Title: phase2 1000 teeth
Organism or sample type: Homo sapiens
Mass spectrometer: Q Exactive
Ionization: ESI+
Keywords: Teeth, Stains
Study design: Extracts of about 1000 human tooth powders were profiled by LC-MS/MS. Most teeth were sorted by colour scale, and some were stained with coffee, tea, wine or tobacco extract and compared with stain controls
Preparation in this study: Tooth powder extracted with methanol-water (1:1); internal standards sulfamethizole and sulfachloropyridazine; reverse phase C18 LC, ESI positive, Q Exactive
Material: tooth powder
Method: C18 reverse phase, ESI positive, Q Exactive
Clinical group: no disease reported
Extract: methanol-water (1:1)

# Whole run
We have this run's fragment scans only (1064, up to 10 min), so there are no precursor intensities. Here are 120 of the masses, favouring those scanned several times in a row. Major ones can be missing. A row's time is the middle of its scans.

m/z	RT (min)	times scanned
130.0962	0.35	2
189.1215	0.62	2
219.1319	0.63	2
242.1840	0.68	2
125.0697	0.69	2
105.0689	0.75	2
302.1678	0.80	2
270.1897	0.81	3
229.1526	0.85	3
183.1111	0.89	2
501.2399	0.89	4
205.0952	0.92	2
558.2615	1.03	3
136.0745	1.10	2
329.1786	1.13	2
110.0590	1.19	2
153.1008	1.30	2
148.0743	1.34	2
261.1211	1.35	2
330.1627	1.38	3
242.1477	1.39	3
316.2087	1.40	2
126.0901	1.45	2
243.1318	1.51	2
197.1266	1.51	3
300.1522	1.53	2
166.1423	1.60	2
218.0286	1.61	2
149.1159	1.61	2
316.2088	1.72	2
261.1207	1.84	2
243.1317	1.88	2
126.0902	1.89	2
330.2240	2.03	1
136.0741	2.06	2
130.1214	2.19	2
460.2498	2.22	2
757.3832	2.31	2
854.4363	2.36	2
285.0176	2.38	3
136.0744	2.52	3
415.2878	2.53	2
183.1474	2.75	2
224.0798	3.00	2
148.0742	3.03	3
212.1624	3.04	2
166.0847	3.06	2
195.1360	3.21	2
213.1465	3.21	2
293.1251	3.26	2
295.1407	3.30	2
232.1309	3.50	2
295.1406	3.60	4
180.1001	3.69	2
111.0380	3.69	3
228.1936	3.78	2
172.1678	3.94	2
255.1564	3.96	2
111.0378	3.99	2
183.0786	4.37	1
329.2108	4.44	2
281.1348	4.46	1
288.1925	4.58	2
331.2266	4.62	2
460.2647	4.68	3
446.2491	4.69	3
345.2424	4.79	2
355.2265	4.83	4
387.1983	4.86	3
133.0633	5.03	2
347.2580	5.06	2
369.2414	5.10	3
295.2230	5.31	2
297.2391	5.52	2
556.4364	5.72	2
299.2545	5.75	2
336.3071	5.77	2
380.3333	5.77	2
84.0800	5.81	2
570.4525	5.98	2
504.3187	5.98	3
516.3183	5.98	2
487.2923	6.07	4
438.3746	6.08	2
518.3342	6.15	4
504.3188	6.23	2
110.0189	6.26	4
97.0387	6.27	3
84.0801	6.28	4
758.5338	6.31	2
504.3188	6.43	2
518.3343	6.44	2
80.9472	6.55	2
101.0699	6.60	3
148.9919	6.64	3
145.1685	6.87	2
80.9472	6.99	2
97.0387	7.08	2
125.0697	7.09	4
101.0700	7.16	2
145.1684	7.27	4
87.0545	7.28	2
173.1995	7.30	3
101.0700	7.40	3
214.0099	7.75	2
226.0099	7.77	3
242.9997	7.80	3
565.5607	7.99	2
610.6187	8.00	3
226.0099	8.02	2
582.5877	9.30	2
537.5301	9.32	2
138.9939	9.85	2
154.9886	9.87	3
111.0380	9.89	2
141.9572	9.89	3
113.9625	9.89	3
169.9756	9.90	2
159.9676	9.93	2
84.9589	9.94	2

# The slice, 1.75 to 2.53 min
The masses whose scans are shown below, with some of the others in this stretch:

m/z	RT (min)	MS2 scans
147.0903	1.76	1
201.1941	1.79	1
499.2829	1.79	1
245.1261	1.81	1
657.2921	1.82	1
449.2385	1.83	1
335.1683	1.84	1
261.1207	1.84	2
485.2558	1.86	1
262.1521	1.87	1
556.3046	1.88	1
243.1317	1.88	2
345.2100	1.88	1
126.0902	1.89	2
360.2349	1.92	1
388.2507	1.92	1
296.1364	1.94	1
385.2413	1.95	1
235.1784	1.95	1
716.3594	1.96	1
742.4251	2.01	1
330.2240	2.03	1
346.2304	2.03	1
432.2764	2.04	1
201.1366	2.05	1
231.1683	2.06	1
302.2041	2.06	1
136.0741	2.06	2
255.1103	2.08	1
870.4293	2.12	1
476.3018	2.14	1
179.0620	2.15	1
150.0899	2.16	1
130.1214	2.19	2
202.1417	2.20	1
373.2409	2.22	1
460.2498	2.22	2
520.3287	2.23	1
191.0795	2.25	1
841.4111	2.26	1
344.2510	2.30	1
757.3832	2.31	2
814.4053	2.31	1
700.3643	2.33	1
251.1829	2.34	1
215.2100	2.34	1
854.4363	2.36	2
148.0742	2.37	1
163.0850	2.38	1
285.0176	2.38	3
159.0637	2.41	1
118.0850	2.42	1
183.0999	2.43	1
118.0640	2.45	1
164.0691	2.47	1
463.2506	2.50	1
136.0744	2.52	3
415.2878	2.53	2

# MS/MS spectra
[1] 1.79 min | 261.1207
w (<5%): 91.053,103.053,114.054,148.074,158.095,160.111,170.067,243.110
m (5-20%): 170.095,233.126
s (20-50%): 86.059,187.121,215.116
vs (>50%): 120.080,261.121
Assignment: The ion is C14H17N2O3+. Likely class: Carboxylic acids and derivatives.
Annotated peaks:
  m/z 261.121 C14H17N2O3+ precursor
  m/z 243.110 C14H15N2O2+ (H2O lost)
  m/z 233.126 C13H17N2O2+ (CO lost)
  m/z 215.116 C13H15N2O+ (CH2O2 lost)
  m/z 187.121 C12H15N2+ (C2H2O3 lost)
  m/z 170.095 C12H12N+ (C2H5NO3 lost)
  m/z 120.080 C8H10N+
  m/z 86.059 C4H8NO+

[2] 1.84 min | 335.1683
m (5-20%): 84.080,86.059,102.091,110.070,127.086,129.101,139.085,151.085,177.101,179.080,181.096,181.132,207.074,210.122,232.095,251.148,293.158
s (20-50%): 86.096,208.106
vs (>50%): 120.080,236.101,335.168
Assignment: C16H23N4O4+; most likely C16H22N4O4 as [M+H]+. No structure assigned.
Annotated peaks:
  m/z 335.168 C16H23N4O4+ precursor
  m/z 293.158 C14H21N4O3+ (C2H2O lost)
  m/z 251.148 C12H19N4O2+ (C4H4O2 lost)
  m/z 236.101 C11H14N3O3+ (C5H9NO lost)
  m/z 232.095 C13H14NO3+
  m/z 210.122 C10H16N3O2+
  m/z 208.106 C10H14N3O2+
  m/z 207.074 C10H11N2O3+
  m/z 181.132 C10H17N2O+
  m/z 181.096 C9H13N2O2+
  m/z 179.080 C9H11N2O2+
  m/z 177.101 C10H13N2O+
  m/z 151.085 C8H11N2O+
  m/z 139.085 C7H11N2O+
  m/z 129.101 C6H13N2O+
  m/z 127.086 C6H11N2O+
  m/z 120.080 C8H10N+
  m/z 110.070 C5H8N3+
  m/z 102.091 C5H12NO+
  m/z 86.096 C5H12N+
  m/z 86.059 C4H8NO+
  m/z 84.080 C5H10N+

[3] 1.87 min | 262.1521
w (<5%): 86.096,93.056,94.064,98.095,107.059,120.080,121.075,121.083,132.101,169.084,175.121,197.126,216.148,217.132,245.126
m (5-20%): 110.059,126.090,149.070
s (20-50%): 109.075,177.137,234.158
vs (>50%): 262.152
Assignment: C14H20N3O2+; most likely C14H19N3O2 as [M+H]+. No structure assigned.
Structure candidates for C14H19N3O2 [M+H]+, most likely first:
  CC(C)CC1C(=O)NCC(=O)N1Cc1ccccn1, p=0.06
  6,6-diethyl-1-(pyridin-2-ylmethyl)piperazine-2,5-dione, CCC1(CC)C(=O)NCC(=O)N1Cc1ccccn1, p=0.04
  6-butan-2-yl-1-(pyridin-2-ylmethyl)piperazine-2,5-dione, CCC(C)C1C(=O)NCC(=O)N1Cc1ccccn1, p=0.03
  other, p=0.87
Annotated peaks:
  m/z 262.152 C14H20N3O2+ precursor
  m/z 234.158 C13H20N3O+ (CO lost)
  m/z 217.132 C13H17N2O+ (CH3NO lost)
  m/z 216.148 C13H18N3+ (CH2O2 lost)
  m/z 177.137 C11H17N2+ (C3H3NO2 lost)
  m/z 175.121 C11H15N2+ (C3H5NO2 lost)
  m/z 149.070 C8H9N2O+
  m/z 126.090 C7H12NO+
  m/z 121.075 C7H9N2+
  m/z 120.080 C8H10N+
  m/z 110.059 C6H8NO+
  m/z 109.075 C6H9N2+
  m/z 98.095 C6H12N+

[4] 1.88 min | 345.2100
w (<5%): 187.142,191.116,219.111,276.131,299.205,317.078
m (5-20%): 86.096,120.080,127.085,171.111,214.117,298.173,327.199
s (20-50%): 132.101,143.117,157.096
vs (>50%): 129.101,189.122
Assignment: C15H29N4O5+; most likely C15H28N4O5 as [M+H]+. No structure assigned. Likely class: Polypeptides.
Annotated peaks:
  m/z 327.199 C15H27N4O4+ (H2O lost)
  m/z 298.173 C14H24N3O4+ (CH5NO lost)
  m/z 214.117 C9H16N3O3+
  m/z 189.122 C8H17N2O3+
  m/z 171.111 C8H15N2O2+
  m/z 157.096 C7H13N2O2+
  m/z 143.117 C7H15N2O+
  m/z 132.101 C6H14NO2+
  m/z 129.101 C6H13N2O+
  m/z 127.085 C6H11N2O+
  m/z 120.080 C8H10N+
  m/z 86.096 C5H12N+

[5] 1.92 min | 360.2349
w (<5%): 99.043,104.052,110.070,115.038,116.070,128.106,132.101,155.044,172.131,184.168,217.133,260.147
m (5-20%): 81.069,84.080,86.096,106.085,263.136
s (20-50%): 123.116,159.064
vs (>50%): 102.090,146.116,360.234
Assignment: C18H34NO6+; most likely C18H33NO6 as [M+H]+. No structure assigned.
Structure candidates for C18H33NO6 [M+H]+, most likely first:
  COC(=O)CCC(=O)OC1CC(C)(C)N(OCC(C)(C)O)C(C)(C)C1, p=0.04
  CC(C)(O)CON1C(C)(C)CC(OC(=O)CCCC(=O)O)CC1(C)C, p=0.03
  CC1(C)CC(O)CC(C)(C)N1CCOCCOC(=O)CCCC(=O)O (in silico), p=0.03
  other, p=0.90
Annotated peaks:
  m/z 360.234 C18H34NO6+ precursor
  m/z 260.147 C12H22NO5+
  m/z 159.064 C7H11O4+
  m/z 146.116 C7H16NO2+
  m/z 132.101 C6H14NO2+
  m/z 123.116 C9H15+
  m/z 116.070 C5H10NO2+
  m/z 115.038 C5H7O3+
  m/z 106.085 C4H12NO2+
  m/z 102.090 C5H12NO+
  m/z 99.043 C5H7O2+
  m/z 86.096 C5H12N+
  m/z 84.080 C5H10N+
  m/z 81.069 C6H9+

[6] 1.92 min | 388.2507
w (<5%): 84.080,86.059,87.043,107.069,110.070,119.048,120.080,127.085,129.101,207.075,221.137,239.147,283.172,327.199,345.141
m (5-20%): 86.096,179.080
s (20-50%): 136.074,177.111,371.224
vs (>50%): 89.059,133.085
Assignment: The ion is C16H38NO9+. Likely class: Organooxygen compounds.
Annotated peaks:
  m/z 371.224 C16H35O9+ (NH3 lost)
  m/z 177.111 C8H17O4+
  m/z 133.085 C6H13O3+
  m/z 89.059 C4H9O2+

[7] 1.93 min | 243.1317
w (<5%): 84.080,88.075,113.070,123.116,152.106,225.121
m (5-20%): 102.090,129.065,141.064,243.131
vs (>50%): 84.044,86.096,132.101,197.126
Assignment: C11H19N2O4+; most likely C11H18N2O4 as [M+H]+. No structure assigned. Likely class: Carboxylic acids and derivatives.
Structure candidates for C11H18N2O4 [M+H]+, most likely first:
  3-(5-butan-2-yl-3,6-dioxopiperazin-2-yl)propanoic acid, CCC(C)C1NC(=O)C(CCC(=O)O)NC1=O, p=0.07
  PyroglutamylIsoleucine, CCC(C)C(NC(=O)C1CCC(=O)N1)C(=O)O, p=0.06
  Pyroglutamylleucine, CC(C)CC(NC(=O)C1CCC(=O)N1)C(=O)O, p=0.05
  other, p=0.82
Annotated peaks:
  m/z 243.131 C11H19N2O4+ precursor
  m/z 197.126 C10H17N2O2+ (CH2O2 lost)
  m/z 141.064 C6H9N2O2+
  m/z 132.101 C6H14NO2+
  m/z 129.065 C5H9N2O2+
  m/z 102.090 C5H12NO+
  m/z 86.096 C5H12N+
  m/z 84.044 C4H6NO+

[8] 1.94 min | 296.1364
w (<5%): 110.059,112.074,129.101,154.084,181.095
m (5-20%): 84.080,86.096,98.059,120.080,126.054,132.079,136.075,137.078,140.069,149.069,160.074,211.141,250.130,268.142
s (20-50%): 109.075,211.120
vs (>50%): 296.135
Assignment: Neutral losses: CO to 268.142, CH2O2 to 250.130. Small ions: 140.069 C7H10NO2+, 136.075 C8H10NO+, 132.079 C9H10N+, 126.054 C6H8NO2+, 120.080 C8H10N+, 112.074 C6H10NO+, 110.059 C6H8NO+, 109.075 C6H9N2+, 98.059 C5H8NO+, 86.096 C5H12N+, 84.080 C5H10N+. Commonly read as 136.075 (tyrosine immonium), 120.080 (phenylalanine immonium), 86.096 (leucine or isoleucine immonium), though other structures fit. No confident formula. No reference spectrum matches.

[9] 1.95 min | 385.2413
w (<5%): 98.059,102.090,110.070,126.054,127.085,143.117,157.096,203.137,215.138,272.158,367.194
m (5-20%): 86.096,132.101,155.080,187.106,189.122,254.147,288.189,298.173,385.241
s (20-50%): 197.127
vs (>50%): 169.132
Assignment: C18H33N4O5+; most likely C18H32N4O5 as [M+H]+. No structure assigned. Likely class: Polypeptides.
Structure candidates for C18H32N4O5 [M+H]+, most likely first:
  CCC(C)C(NC(=O)CNC(=O)C(NC(=O)C1CCCN1)C(C)C)C(=O)O (in silico), p=0.06
  CC(C)CC(NC(=O)CNC(=O)C(NC(=O)C1CCCN1)C(C)C)C(=O)O (in silico), p=0.04
  other, p=0.90
Annotated peaks:
  m/z 385.241 C18H33N4O5+ precursor
  m/z 298.173 C14H24N3O4+ (C4H9NO lost)
  m/z 288.189 C13H26N3O4+ (C5H7NO lost)
  m/z 254.147 C12H20N3O3+
  m/z 197.127 C10H17N2O2+
  m/z 189.122 C8H17N2O3+
  m/z 187.106 C8H15N2O3+
  m/z 169.132 C9H17N2O+
  m/z 155.080 C7H11N2O2+
  m/z 132.101 C6H14NO2+
  m/z 102.090 C5H12NO+
  m/z 86.096 C5H12N+

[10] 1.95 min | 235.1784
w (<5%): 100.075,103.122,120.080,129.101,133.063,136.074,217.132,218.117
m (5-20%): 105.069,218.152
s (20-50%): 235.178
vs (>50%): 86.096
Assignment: C14H23N2O+; most likely C14H22N2O as [M+H]+. No structure assigned.
Structure candidates for C14H22N2O [M+H]+, most likely first:
  N-(5-aminopentyl)-3-phenylpropanamide, NCCCCCNC(=O)CCc1ccccc1 (in silico), p=0.13
  N-(5-aminopentyl)-2-(4-methylphenyl)acetamide, Cc1ccc(CC(=O)NCCCCCN)cc1, p=0.04
  other, p=0.83
Annotated peaks:
  m/z 235.178 C14H23N2O+ precursor
  m/z 218.152 C14H20NO+ (NH3 lost)
  m/z 105.069 C8H9+
  m/z 86.096 C5H12N+

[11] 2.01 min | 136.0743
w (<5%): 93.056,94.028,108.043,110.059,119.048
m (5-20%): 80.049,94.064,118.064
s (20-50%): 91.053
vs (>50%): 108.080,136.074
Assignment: The ion is C8H10NO+. May be an in-source fragment.
Annotated peaks:
  m/z 136.074 C8H10NO+ precursor
  m/z 118.064 C8H8N+ (H2O lost)
  m/z 108.080 C7H10N+ (CO lost)
  m/z 94.064 C6H8N+ (C2H2O lost)
  m/z 91.053 C7H7+ (CH3NO lost)
  m/z 80.049 C5H6N+ (C3H4O lost)

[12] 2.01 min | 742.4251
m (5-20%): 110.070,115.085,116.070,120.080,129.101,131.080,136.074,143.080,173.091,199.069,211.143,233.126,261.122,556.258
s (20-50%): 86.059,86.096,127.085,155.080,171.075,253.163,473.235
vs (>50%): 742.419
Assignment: Small ions: 173.091 C7H13N2O3+, 171.075 C7H11N2O3+, 155.080 C7H11N2O2+, 143.080 C6H11N2O2+, 136.074 C8H10NO+, 131.080 C5H11N2O2+, 129.101 C6H13N2O+, 127.085 C6H11N2O+, 120.080 C8H10N+, 116.070 C5H10NO2+, 115.085 C5H11N2O+, 110.070 C5H8N3+, 86.096 C5H12N+, 86.059 C4H8NO+. Commonly read as 136.074 (tyrosine immonium), 120.080 (phenylalanine immonium), 110.070 (histidine immonium), though other structures fit. No confident formula. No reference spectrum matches.

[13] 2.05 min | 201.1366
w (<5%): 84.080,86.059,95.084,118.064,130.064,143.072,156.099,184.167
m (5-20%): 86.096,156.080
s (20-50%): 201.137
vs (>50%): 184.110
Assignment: C13H17N2+; most likely C13H16N2 as [M+H]+. No structure assigned. Likely class: Indoles and derivatives.
Structure candidates for C13H16N2 [M+H]+, most likely first:
  3-piperidin-2-yl-1H-indole, c1ccc2c(C3CCCCN3)c[nH]c2c1, p=0.06
  1-(1H-indol-3-yl)cyclopentan-1-amine, NC1(c2c[nH]c3ccccc23)CCCC1, p=0.04
  other, p=0.90
Annotated peaks:
  m/z 201.137 C13H17N2+ precursor
  m/z 184.110 C13H14N+ (NH3 lost)
  m/z 156.080 C11H10N+ (C2H7N lost)
  m/z 130.064 C9H8N+ (C4H9N lost)
  m/z 86.096 C5H12N+

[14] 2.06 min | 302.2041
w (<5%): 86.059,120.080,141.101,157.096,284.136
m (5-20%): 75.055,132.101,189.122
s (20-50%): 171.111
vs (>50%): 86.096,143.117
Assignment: C14H28N3O4+; most likely C14H27N3O4 as [M+H]+. No structure assigned.
Structure candidates for C14H27N3O4 [M+H]+, most likely first:
  Gly-Ile-Ile, CCC(C)C(NC(=O)C(NC(=O)CN)C(C)CC)C(=O)O, p=0.17
  Gly-Leu-Ile, CCC(C)C(NC(=O)C(CC(C)C)NC(=O)CN)C(=O)O, p=0.05
  Gly-Ile-Leu, CCC(C)C(NC(=O)CN)C(=O)NC(CC(C)C)C(=O)O, p=0.04
  other, p=0.74
Annotated peaks:
  m/z 189.122 C8H17N2O3+
  m/z 171.111 C8H15N2O2+
  m/z 143.117 C7H15N2O+
  m/z 132.101 C6H14NO2+
  m/z 86.096 C5H12N+
  m/z 75.055 C2H7N2O+

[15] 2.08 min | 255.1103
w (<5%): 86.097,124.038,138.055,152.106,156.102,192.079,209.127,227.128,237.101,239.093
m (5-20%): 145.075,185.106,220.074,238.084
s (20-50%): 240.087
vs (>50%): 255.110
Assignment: C15H15N2O2+; most likely C15H14N2O2 as [M+H]+. No structure assigned.
Annotated peaks:
  m/z 255.110 C15H15N2O2+ precursor
  m/z 240.087 C14H12N2O2+•
  m/z 238.084 C15H12NO2+ (NH3 lost)
  m/z 237.101 C15H13N2O+ (H2O lost)
  m/z 220.074 C15H10NO+ (H2O + NH3 lost)
  m/z 192.079 C14H10N+ (CH5NO2 lost)
  m/z 185.106 C12H13N2+ (C3H2O2 lost)
  m/z 145.075 C9H9N2+

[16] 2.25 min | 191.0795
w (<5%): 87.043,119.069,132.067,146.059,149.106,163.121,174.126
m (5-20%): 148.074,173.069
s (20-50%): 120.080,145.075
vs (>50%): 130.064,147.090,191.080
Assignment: C10H11N2O2+; most likely C10H10N2O2 as [M+H]+. No structure assigned.
Structure candidates for C10H10N2O2 [M+H]+, most likely first:
  1H-indol-3-ylmethylcarbamic acid, O=C(O)NCc1c[nH]c2ccccc12, p=0.07
  7-amino-1,3a,4,8b-tetrahydroindeno[1,2-d][1,3]oxazol-2-one, Nc1ccc2c(c1)C1NC(=O)OC1C2, p=0.06
  NC(=O)OCc1c[nH]c2ccccc12 (in silico), p=0.05
  O=C1NC2CCc3ccncc3C2O1, p=0.04
  other, p=0.78
Annotated peaks:
  m/z 191.080 C10H11N2O2+ precursor
  m/z 173.069 C10H9N2O+ (H2O lost)
  m/z 148.074 C9H10NO+ (HNCO lost)
  m/z 147.090 C9H11N2+ (CO2 lost)
  m/z 145.075 C9H9N2+ (CH2O2 lost)
  m/z 130.064 C9H8N+ (CH3NO2 lost)
  m/z 120.080 C8H10N+ (C2HNO2 lost)

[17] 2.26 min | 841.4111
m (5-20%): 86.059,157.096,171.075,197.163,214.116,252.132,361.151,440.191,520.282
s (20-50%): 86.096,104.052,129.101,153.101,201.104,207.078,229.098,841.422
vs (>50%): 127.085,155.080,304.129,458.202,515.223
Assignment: Small ions: 171.075 C7H11N2O3+, 157.096 C7H13N2O2+, 155.080 C7H11N2O2+, 153.101 C8H13N2O+, 129.101 C6H13N2O+, 127.085 C6H11N2O+, 86.096 C5H12N+, 86.059 C4H8NO+. Commonly read as 86.096 (leucine or isoleucine immonium), though other structures fit. No confident formula. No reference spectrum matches.

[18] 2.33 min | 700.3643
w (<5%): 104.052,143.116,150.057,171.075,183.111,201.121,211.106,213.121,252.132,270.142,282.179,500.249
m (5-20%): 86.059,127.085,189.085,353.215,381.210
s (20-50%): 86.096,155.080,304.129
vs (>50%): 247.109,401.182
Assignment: C31H54N7O9S+; most likely C31H53N7O9S as [M+H]+. No structure assigned.
Structure candidates for C31H53N7O9S [M+H]+, most likely first:
  CSCCC(NC(=O)C1CCCN1C(=O)CNC(=O)C1CCCN1C(=O)C(NC(=O)C(NC(=O)C(N)C(C)C)C(C)O)C(C)C)C(=O)O (in silico), p=0.16
  other, p=0.84
Annotated peaks:
  m/z 500.249 C22H38N5O6S+
  m/z 381.210 C18H29N4O5+
  m/z 353.215 C17H29N4O4+
  m/z 304.129 C12H22N3O4S+
  m/z 252.132 C12H18N3O3+
  m/z 189.085 C7H13N2O4+
  m/z 183.111 C9H15N2O2+
  m/z 155.080 C7H11N2O2+
  m/z 127.085 C6H11N2O+
  m/z 86.096 C5H12N+
  m/z 86.059 C4H8NO+

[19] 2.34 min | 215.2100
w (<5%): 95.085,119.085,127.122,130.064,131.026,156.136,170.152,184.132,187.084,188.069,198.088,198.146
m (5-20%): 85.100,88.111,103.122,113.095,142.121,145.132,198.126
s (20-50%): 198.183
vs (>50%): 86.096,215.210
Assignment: C12H27N2O+; most likely C12H26N2O as [M+H]+. No structure assigned. Likely class: Carboximidic acids and derivatives.
Annotated peaks:
  m/z 215.210 C12H27N2O+ precursor
  m/z 198.183 C12H24NO+ (NH3 lost)
  m/z 145.132 C7H17N2O+ (C5H10 lost)
  m/z 142.121 C8H16NO+ (C4H11N lost)
  m/z 113.095 C7H13O+
  m/z 103.122 C5H15N2+
  m/z 88.111 C5H14N+
  m/z 86.096 C5H12N+
  m/z 85.100 C6H13+

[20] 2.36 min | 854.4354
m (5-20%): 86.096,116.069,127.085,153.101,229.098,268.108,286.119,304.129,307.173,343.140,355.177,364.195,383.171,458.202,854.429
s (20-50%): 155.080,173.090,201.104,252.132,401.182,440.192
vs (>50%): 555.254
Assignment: Small ions: 173.090 C7H13N2O3+, 155.080 C7H11N2O2+, 153.101 C8H13N2O+, 127.085 C6H11N2O+, 116.069 C5H10NO2+, 86.096 C5H12N+. No confident formula. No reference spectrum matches.

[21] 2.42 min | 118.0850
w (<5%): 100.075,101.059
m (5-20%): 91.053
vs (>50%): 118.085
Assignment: The ion is C5H12NO2+.

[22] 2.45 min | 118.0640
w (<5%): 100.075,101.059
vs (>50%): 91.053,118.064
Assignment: The ion is C8H8N+.
Annotated peaks:
  m/z 118.064 C8H8N+ precursor
  m/z 91.053 C7H7+ (HCN lost)

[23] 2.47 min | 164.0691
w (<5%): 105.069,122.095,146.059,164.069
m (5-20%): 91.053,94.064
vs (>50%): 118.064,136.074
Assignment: C9H10NO2+; most likely C9H9NO2 as [M+H]+. No structure assigned. Likely class: Pyridines and derivatives.
Structure candidates for C9H9NO2 [M+H]+, most likely first:
  5-prop-2-enylpyridine-2-carboxylic acid, C=CCc1ccc(C(=O)O)nc1, p=0.16
  other, p=0.84
Annotated peaks:
  m/z 164.069 C9H10NO2+ precursor
  m/z 136.074 C8H10NO+ (CO lost)
  m/z 118.064 C8H8N+ (CH2O2 lost)
  m/z 105.069 C8H9+ (CHNO2 lost)
  m/z 94.064 C6H8N+ (C3H2O2 lost)
  m/z 91.053 C7H7+ (C2H3NO2 lost)

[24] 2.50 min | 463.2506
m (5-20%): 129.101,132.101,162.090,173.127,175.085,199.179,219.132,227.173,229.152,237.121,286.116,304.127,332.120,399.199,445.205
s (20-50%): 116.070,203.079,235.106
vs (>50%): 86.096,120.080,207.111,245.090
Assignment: C23H35N4O6+; most likely C23H34N4O6 as [M+H]+. No structure assigned. Likely class: Polypeptides.
Annotated peaks:
  m/z 399.199 C21H27N4O4+
  m/z 304.127 C15H18N3O4+
  m/z 286.116 C15H16N3O3+
  m/z 245.090 C13H13N2O3+
  m/z 237.121 C12H17N2O3+
  m/z 235.106 C12H15N2O3+
  m/z 229.152 C11H21N2O3+
  m/z 227.173 C12H23N2O2+
  m/z 219.132 C9H19N2O4+
  m/z 207.111 C11H15N2O2+
  m/z 203.079 C11H11N2O2+
  m/z 199.179 C11H23N2O+
  m/z 175.085 C10H11N2O+
  m/z 173.127 C8H17N2O2+
  m/z 162.090 C10H12NO+
  m/z 132.101 C6H14NO2+
  m/z 129.101 C6H13N2O+
  m/z 120.080 C8H10N+
  m/z 116.070 C5H10NO2+
  m/z 86.096 C5H12N+

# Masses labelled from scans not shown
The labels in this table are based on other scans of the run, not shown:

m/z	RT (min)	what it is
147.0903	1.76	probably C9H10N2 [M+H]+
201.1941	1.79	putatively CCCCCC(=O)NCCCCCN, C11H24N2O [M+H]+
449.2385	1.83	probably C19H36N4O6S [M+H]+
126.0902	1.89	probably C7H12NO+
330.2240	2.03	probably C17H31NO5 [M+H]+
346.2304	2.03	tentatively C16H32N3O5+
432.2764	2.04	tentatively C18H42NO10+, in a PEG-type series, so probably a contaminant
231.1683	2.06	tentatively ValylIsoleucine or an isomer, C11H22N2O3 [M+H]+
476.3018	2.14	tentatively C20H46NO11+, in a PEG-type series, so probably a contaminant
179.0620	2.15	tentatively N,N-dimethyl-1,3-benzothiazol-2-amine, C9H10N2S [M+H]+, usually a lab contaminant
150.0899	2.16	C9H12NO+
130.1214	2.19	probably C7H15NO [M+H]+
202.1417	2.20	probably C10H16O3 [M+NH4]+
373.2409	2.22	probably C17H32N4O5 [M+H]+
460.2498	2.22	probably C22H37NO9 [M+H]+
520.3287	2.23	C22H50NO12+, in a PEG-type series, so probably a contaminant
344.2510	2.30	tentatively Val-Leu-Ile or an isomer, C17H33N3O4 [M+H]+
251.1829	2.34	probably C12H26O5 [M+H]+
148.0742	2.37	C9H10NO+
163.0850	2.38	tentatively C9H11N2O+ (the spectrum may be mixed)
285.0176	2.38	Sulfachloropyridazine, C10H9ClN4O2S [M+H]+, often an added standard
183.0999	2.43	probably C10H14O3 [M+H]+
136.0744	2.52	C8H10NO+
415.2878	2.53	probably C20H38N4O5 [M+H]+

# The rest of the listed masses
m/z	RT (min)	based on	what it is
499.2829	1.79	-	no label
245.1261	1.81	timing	probably [M+H-NH3]+ of the molecule that gives 262.1521 (C14H19N3O2)
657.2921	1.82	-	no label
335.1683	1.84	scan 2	probably C16H22N4O4 [M+H]+
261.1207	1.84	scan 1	C14H17N2O3+
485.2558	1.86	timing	probably [2M+H]+ of the molecule that gives 243.1317 (C11H18N2O4)
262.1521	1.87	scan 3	probably C14H19N3O2 [M+H]+
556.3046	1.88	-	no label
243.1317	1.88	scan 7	probably C11H18N2O4 [M+H]+
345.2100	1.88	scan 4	probably C15H28N4O5 [M+H]+
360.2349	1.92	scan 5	probably C18H33NO6 [M+H]+
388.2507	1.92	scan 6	C16H38NO9+, in a PEG-type series, so probably a contaminant
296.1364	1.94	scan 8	no label
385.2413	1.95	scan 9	probably C18H32N4O5 [M+H]+
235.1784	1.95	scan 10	probably C14H22N2O [M+H]+
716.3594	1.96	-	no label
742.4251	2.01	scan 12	no label
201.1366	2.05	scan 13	probably C13H16N2 [M+H]+
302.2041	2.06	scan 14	probably C14H27N3O4 [M+H]+
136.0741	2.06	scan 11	C8H10NO+
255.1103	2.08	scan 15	probably C15H14N2O2 [M+H]+
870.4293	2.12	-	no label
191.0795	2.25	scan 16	probably C10H10N2O2 [M+H]+
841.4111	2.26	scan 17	no label
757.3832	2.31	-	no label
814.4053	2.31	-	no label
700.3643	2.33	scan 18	probably C31H53N7O9S [M+H]+
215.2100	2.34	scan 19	probably C12H26N2O [M+H]+
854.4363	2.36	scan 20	no label
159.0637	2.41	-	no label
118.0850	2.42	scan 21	probably C5H12NO2+
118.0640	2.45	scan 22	C8H8N+
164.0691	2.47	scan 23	probably C9H9NO2 [M+H]+
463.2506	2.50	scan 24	probably C23H34N4O6 [M+H]+

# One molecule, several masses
- At 1.87 min, 2 masses probably come from one molecule, C14H19N3O2: 262.1521 [M+H]+ and 245.1261 [M+H-NH3]+.
- At 1.88 min, 2 masses probably come from one molecule, C11H18N2O4: 243.1317 [M+H]+ and 485.2558 [2M+H]+.